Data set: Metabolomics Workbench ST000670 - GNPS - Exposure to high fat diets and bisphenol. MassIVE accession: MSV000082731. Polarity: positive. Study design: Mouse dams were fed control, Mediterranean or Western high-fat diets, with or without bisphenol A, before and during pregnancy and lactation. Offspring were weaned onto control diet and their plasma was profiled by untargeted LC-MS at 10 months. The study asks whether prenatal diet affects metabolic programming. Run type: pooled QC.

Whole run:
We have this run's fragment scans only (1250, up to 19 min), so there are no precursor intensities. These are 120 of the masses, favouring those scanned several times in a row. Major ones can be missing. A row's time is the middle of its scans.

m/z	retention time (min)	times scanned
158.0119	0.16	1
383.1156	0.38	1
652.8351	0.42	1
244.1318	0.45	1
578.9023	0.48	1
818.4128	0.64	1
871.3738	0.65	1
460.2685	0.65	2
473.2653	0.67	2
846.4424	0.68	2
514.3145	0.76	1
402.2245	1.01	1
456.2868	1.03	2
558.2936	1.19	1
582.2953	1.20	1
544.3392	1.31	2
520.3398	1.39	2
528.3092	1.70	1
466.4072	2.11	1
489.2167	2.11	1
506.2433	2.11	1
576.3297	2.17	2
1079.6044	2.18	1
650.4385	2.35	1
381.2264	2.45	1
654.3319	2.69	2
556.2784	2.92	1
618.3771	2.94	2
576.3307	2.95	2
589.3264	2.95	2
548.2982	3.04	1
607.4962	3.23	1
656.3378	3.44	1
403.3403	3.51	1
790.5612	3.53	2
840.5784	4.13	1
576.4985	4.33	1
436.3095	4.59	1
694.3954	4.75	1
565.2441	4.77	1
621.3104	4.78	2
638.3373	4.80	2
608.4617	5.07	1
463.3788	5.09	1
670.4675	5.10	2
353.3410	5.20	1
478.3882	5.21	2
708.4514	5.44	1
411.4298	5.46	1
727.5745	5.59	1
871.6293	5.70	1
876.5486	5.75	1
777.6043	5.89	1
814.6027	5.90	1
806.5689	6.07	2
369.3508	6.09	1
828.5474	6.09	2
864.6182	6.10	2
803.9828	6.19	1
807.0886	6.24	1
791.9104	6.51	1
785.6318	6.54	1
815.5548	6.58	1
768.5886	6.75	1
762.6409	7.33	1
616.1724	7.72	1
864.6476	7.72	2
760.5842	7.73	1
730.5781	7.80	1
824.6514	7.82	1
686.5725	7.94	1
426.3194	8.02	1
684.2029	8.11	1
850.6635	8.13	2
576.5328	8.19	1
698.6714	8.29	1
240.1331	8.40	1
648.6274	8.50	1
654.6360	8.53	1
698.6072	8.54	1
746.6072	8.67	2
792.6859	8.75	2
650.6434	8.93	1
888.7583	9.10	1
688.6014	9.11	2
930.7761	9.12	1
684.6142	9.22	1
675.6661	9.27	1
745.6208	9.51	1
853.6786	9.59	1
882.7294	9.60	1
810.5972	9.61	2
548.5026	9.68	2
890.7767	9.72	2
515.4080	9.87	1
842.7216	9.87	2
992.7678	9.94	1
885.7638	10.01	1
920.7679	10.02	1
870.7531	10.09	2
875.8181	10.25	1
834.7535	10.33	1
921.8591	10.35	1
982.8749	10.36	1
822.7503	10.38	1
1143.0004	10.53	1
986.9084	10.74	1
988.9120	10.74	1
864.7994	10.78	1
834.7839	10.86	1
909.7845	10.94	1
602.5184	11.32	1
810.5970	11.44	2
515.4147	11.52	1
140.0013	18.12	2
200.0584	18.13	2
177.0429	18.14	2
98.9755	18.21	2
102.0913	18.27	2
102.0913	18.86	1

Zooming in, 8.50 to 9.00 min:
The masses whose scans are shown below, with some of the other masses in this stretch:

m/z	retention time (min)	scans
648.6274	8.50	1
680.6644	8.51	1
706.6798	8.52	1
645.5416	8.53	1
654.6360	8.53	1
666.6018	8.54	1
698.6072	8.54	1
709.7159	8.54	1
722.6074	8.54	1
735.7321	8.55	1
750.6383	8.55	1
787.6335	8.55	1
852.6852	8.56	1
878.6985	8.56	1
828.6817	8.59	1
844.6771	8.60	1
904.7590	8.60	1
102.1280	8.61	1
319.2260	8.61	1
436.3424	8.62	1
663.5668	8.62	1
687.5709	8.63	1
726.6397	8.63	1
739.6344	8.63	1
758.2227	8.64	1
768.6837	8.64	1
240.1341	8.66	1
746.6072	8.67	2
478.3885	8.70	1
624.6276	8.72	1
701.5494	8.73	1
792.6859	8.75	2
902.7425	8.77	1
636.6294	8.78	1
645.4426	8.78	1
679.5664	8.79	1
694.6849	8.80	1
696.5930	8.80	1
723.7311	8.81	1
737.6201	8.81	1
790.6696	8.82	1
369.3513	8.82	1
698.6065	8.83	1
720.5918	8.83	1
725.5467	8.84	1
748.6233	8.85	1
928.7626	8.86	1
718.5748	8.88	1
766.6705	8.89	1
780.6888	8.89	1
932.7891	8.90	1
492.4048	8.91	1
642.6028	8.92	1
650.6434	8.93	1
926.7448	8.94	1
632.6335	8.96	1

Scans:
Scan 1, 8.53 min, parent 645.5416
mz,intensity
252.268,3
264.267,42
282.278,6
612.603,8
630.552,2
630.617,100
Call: Composition C39H74NaO5+; not identified further. This ion alone may not settle the call.

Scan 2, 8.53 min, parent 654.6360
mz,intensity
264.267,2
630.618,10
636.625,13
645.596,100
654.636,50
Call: Composition C41H84NO4+; not identified further. Some main peaks are unassigned, so the spectrum may be mixed.

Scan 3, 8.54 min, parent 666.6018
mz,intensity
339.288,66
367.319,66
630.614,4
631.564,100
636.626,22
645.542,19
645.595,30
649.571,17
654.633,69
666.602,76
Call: Fragments are those of a diacylglycerol. Mass fits DG 18:1_20:1, C41H76O5, as [M+NH4]+.
Fragment ions: 666.602 precursor; 631.564 C41H75O4+ (loss of H2O + NH3); 367.319 C23H43O3+; 339.288 C21H39O3+

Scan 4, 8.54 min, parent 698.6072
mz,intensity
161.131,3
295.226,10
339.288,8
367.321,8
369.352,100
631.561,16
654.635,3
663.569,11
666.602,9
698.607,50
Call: Ion C45H80NO4+, likely [M+NH4]+ of C45H76O4; structure open.
Fragment ions: 698.607 precursor; 663.569 C45H75O3+ (loss of H2O + NH3); 369.352 C27H45+; 367.321 C23H43O3+; 339.288 C21H39O3+; 295.226 C18H31O3+

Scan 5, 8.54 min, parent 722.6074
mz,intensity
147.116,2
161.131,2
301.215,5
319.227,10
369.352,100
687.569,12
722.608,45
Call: Lipid CE 20:4;O2 (C47H76O4, [M+NH4]+); chains and positions are not fixed.
Fragment ions: 722.608 precursor; 687.569 C47H75O3+ (loss of H2O + NH3); 369.352 C27H45+; 319.227 C20H31O3+; 301.215 C20H29O2+

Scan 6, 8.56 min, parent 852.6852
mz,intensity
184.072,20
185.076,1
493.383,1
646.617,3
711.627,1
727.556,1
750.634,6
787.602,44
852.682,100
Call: Best ion formula, uncertain: C50H95NO7P+. This scan alone may not settle the call.

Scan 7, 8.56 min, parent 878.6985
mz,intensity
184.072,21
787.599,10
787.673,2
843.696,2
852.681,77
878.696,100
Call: Likely the lipid PC O-44:5 (C52H96NO7P, [M+H]+).
Fragment ions: 878.696 precursor; 852.681 C50H95NO7P+ (loss of C2H2); 184.072 C5H15NO4P+

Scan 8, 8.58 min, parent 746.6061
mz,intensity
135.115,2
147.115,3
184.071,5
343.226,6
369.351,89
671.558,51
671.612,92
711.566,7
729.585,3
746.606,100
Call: Likely the lipid CE 22:6;O2 (C49H76O4, [M+NH4]+). This scan alone may not settle the call.
Fragment ions: 746.606 precursor; 671.612 C48H79O+ (loss of CHNO3); 369.351 C27H45+; 343.226 C22H31O3+

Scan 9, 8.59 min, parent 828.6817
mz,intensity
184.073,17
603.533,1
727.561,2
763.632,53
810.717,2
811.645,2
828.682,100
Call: Best ion formula, uncertain: C48H95NO7P+.

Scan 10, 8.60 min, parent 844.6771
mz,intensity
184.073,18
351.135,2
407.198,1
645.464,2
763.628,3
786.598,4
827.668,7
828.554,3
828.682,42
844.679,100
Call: Best ion formula, uncertain: C48H95NO8P+.

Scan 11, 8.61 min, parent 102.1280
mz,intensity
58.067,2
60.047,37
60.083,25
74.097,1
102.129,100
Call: Best ion formula, uncertain: C6H16N+.

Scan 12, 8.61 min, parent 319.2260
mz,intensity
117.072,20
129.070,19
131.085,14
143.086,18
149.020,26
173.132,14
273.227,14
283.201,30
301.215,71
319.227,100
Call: Composition C20H31O3+; not identified further.

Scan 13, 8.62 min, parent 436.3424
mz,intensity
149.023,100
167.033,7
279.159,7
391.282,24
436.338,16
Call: Ion C26H46NO4+, likely [M+NH4]+ of C26H42O4; structure open. This scan alone may not settle the call.
Fragment ions: 436.338 precursor; 279.159 C16H23O4+; 149.023 C8H5O3+

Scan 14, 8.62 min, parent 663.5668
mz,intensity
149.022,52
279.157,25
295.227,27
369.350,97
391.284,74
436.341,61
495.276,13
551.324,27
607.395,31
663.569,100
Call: Composition C45H75O3+; not identified further. This scan alone may not settle the call.

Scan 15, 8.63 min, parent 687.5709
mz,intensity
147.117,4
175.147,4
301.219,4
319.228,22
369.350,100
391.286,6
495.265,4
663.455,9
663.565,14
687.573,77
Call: Ion C47H75O3+, likely [M+H]+ of C47H74O3; structure open. This scan alone may not settle the call.
Fragment ions: 687.573 precursor; 369.350 C27H45+; 319.228 C20H31O3+; 175.147 C13H19+; 147.117 C11H15+
Structure candidates for C47H74O3 [M+H]+, most likely first: CCC(CCCC(CC)C(=O)CC(=O)OC1CCC2(C)C(=CCC3C2CCC2(C)C(C(C)CCCC(C)C)CCC32)C1)CCc1ccccc1 0.10; CCC=CCC=CCC=CCC=CCC=CCC(CC(=O)O)OC1CCC2(C)C(=CCC3C2CCC2(C)C(C(C)CCCC(C)C)CCC32)C1 0.03; something else 0.87

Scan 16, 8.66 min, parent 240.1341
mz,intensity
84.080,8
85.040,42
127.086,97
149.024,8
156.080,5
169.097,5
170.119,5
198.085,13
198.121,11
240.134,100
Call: By mass alone: 84.080 C5H10N+.

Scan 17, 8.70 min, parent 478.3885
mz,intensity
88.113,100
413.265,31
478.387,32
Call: Best ion formula, uncertain: C29H52NO4+. This scan alone may not settle the call.
Fragment ions: 478.387 precursor; 88.113 C5H14N+

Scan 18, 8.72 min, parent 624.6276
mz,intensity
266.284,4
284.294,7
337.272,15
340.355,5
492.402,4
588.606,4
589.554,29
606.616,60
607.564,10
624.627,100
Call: A weak lead: Cer 40:0;O2, C40H81NO3, [M+H]+.
Fragment ions: 624.627 precursor; 606.616 C40H80NO2+ (loss of H2O); 588.606 C40H78NO+ (loss of 2 H2O); 284.294 C18H38NO+; 266.284 C18H36N+

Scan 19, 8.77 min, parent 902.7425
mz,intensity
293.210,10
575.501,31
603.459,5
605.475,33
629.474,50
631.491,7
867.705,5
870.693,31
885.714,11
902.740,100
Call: Best ion formula, uncertain: C55H100NO8+.
Fragment ions: 902.740 precursor; 885.714 C55H97O8+ (loss of NH3); 870.693 C54H94O8+•; 867.705 C55H95O7+ (loss of H2O + NH3); 631.491 C39H67O6+; 629.474 C39H65O6+; 605.475 C37H65O6+; 603.459 C37H63O6+; 575.501 C37H67O4+; 293.210 C18H29O3+

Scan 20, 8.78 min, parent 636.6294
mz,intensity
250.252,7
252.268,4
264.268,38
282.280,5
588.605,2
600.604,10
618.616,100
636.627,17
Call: [M+H]+ of Cer 18:1;O2/23:0, C41H81NO3 (rule-based lipid annotation).
Fragment ions: 636.627 precursor; 618.616 C41H80NO2+ (loss of H2O); 282.280 C18H36NO+; 264.268 C18H34N+; 250.252 C17H32N+

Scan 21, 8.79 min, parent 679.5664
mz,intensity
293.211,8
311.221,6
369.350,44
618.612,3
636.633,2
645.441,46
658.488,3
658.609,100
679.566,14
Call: Composition C45H75O4+; not identified further. This scan alone may not settle the call. Some main peaks are unassigned, so the spectrum may be mixed.

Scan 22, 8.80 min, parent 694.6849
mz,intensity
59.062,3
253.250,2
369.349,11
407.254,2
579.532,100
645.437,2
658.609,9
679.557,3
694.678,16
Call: Likely inorganic or metal-containing ion.

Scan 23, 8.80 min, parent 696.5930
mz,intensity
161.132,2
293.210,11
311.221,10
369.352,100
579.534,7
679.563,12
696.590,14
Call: Ion C45H78NO4+, likely [M+NH4]+ of C45H74O4; structure open.
Fragment ions: 696.590 precursor; 679.563 C45H75O4+ (loss of NH3); 579.534 C37H71O4+; 369.352 C27H45+; 311.221 C18H31O4+; 293.210 C18H29O3+

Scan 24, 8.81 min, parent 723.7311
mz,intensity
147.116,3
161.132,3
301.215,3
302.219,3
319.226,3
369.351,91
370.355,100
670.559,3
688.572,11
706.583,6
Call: Formula candidates: C46H95N2O3+ 0.70. Top candidate: [M+H]+ of C46H94N2O3.

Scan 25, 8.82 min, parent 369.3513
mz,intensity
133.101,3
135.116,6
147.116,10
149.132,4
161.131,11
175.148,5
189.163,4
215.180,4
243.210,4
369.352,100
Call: Composition C27H45+; not identified further. Possibly formed in the source.
Fragment ions: 369.352 precursor; 243.210 C18H27+; 215.180 C16H23+; 189.163 C14H21+; 175.148 C13H19+; 161.131 C12H17+; 149.132 C11H17+; 147.116 C11H15+; 135.116 C10H15+; 133.101 C10H13+

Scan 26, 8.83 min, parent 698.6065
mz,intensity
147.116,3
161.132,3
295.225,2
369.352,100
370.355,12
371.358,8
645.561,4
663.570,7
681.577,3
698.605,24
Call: Ion C45H80NO4+, likely [M+NH4]+ of C45H76O4; structure open. Likely class: Steroids and steroid derivatives.
Fragment ions: 698.605 precursor; 663.570 C45H75O3+ (loss of H2O + NH3); 369.352 C27H45+

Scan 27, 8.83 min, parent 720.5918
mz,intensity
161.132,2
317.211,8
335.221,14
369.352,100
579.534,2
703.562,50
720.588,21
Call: Best ion formula, uncertain: C45H79NNaO4+. This ion alone may not settle the call.
Fragment ions: 720.588 precursor; 703.562 C45H76NaO4+ (loss of NH3); 369.352 C27H45+; 335.221 C20H31O4+; 317.211 C20H29O3+

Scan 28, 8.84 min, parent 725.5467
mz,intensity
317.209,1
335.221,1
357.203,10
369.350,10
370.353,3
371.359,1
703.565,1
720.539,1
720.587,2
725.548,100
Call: Comes out with scan 26, and together they fit one molecule, C45H76O4, as [M+NH4]+ there and [M+2Na-H]+ here. Without that clue: Tentatively CCCCCC(O)C=CC1C(=O)C=CC1CC=CCCCC(=O)OC1CCC2(C)C(=CCC3C2CCC2(C)C(C(C)CCCC(C)C)CCC32)C1 (C47H74O4, [M+Na]+).
Fragment ions: 725.548 precursor; 357.203 C20H30NaO4+; 317.209 C18H30NaO3+
Structure candidates for C47H74O4 [M+Na]+, most likely first: CCCCCC(O)C=CC1C(=O)C=CC1CC=CCCCC(=O)OC1CCC2(C)C(=CCC3C2CCC2(C)C(C(C)CCCC(C)C)CCC32)C1 0.68; something else 0.32

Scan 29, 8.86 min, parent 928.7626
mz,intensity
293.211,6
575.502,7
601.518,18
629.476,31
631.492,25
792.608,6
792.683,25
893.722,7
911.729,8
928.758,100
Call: Ion C57H102NO8+, likely [M+NH4]+ of C57H98O8; structure open. Likely class: Glycerolipids.
Fragment ions: 928.758 precursor; 911.729 C57H99O8+ (loss of NH3); 893.722 C57H97O7+ (loss of H2O + NH3); 631.492 C39H67O6+; 629.476 C39H65O6+; 601.518 C39H69O4+; 575.502 C37H67O4+; 293.211 C18H29O3+

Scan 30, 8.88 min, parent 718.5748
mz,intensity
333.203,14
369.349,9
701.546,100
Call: Best ion formula, uncertain: C45H77NNaO4+. This ion alone may not settle the call.
Fragment ions: 701.546 C45H74NaO4+ (loss of NH3); 333.203 C18H30NaO4+

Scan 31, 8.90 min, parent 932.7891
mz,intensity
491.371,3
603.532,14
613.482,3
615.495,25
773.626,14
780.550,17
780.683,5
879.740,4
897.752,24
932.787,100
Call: Best ion formula, uncertain: C57H106NO8+.
Fragment ions: 932.787 precursor; 897.752 C57H101O7+ (loss of H2O + NH3); 879.740 C57H99O6+ (loss of 2 H2O + NH3); 773.626 C48H85O7+; 615.495 C39H67O5+; 603.532 C39H71O4+; 491.371 C30H51O5+

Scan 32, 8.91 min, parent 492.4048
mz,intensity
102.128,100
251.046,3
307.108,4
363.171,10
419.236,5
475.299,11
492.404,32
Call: Best ion formula, uncertain: C30H54NO4+. This scan alone may not settle the call.
Fragment ions: 492.404 precursor; 102.128 C6H16N+

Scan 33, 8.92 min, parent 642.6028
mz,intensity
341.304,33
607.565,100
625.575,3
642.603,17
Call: Fragments are those of a diacylglycerol. Mass fits DG 18:0_18:0, C39H76O5, as [M+NH4]+.
Fragment ions: 642.603 precursor; 607.565 C39H75O4+ (loss of H2O + NH3); 341.304 C21H41O3+

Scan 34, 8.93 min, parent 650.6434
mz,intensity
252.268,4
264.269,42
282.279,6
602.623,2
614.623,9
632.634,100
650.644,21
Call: [M+H]+ of Cer 18:1;O2/24:0, C42H83NO3 (rule-based lipid annotation). Double-bond positions are not determined.
Fragment ions: 650.644 precursor; 632.634 C42H82NO2+ (loss of H2O); 614.623 C42H80NO+ (loss of 2 H2O); 282.279 C18H36NO+; 264.269 C18H34N+

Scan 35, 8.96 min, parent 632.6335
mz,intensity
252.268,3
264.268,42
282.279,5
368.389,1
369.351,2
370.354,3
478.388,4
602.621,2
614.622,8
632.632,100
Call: Comes out with scan 34, and together they fit one molecule, C42H83NO3, as [M+H]+ there and [M+H-H2O]+ here. So this ion is probably C42H82NO2+.
Fragment ions: 632.632 precursor; 614.622 C42H80NO+ (loss of H2O); 602.621 C41H80NO+ (loss of CH2O); 282.279 C18H36NO+; 264.268 C18H34N+; 252.268 C17H34N+

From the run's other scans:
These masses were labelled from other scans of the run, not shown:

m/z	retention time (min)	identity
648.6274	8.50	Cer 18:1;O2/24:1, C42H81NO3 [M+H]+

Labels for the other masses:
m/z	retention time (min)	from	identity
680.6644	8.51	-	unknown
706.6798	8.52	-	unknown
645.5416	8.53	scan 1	probably C39H74NaO5+
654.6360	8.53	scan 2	probably C41H84NO4+ (the spectrum may be mixed)
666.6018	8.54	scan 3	DG 18:1_20:1, C41H76O5 [M+NH4]+
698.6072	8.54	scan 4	probably C45H76O4 [M+NH4]+
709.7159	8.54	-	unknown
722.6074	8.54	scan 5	CE 20:4;O2, C47H76O4 [M+NH4]+
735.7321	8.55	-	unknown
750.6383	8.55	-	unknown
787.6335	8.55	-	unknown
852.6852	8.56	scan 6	tentatively C50H95NO7P+
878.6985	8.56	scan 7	likely PC O-44:5, C52H96NO7P [M+H]+
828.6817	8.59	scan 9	tentatively C48H95NO7P+
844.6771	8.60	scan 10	tentatively C48H95NO8P+
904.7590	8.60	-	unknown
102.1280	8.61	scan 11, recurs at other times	tentatively C6H16N+ (perhaps background, or a peak's tail)
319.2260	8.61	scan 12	probably C20H31O3+
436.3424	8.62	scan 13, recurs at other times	probably C26H42O4 [M+NH4]+ (perhaps background, or a peak's tail)
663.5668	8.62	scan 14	probably C45H75O3+
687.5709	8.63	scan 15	probably C47H74O3 [M+H]+
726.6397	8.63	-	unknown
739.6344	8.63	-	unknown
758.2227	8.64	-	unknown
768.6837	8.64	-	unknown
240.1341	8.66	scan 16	unknown
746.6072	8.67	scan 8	likely CE 22:6;O2, C49H76O4 [M+NH4]+
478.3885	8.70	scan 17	tentatively C29H52NO4+
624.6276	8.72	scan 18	tentatively Cer 40:0;O2, C40H81NO3 [M+H]+
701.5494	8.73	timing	probably [M+Na]+ of the molecule that gives 696.5930 (C45H74O4)
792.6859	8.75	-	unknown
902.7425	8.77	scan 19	tentatively C55H100NO8+
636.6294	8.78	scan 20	Cer 18:1;O2/23:0, C41H81NO3 [M+H]+
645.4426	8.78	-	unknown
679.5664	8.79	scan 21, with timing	probably [M+H]+ of the molecule that gives 696.5930 (C45H74O4)
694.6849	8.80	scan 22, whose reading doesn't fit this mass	unknown
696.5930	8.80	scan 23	probably C45H74O4 [M+NH4]+
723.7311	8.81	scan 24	unknown
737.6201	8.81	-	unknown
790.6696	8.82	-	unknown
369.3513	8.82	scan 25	C27H45+
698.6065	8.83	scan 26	probably C45H76O4 [M+NH4]+
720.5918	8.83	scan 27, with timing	tentatively C45H79NNaO4+, though it may just be [M+NH4]+ of the molecule that gives 725.5467 (C47H74O4)
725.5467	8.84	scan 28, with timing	tentatively CCCCCC(O)C=CC1C(=O)C=CC1CC=CCCCC(=O)OC1CCC2(C)C(=CCC3C2CCC2(C)C(C(C)CCCC(C)C)CCC32)C1, C47H74O4 [M+Na]+, though it may just be [M+2Na-H]+ of the molecule that gives 698.6065 (C45H76O4)
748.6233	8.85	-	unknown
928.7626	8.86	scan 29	probably C57H98O8 [M+NH4]+
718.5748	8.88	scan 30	tentatively C45H77NNaO4+
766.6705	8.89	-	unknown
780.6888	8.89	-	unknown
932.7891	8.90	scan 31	tentatively C57H106NO8+
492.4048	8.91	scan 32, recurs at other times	tentatively C30H54NO4+ (perhaps background, or a peak's tail)
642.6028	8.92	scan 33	DG 18:0_18:0, C39H76O5 [M+NH4]+
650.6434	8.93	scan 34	Cer 18:1;O2/24:0, C42H83NO3 [M+H]+
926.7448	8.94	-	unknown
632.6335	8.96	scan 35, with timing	probably [M+H-H2O]+ of the molecule that gives 650.6434 (Cer 18:1;O2/24:0)

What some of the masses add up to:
- At 8.80 min, 3 masses probably come from one molecule, C45H74O4: 696.5930 [M+NH4]+, 679.5664 [M+H]+ and 701.5494 [M+Na]+.
- At 8.93 min, 2 masses probably come from one molecule, Cer 18:1;O2/24:0 (C42H83NO3): 650.6434 [M+H]+ and 632.6335 [M+H-H2O]+.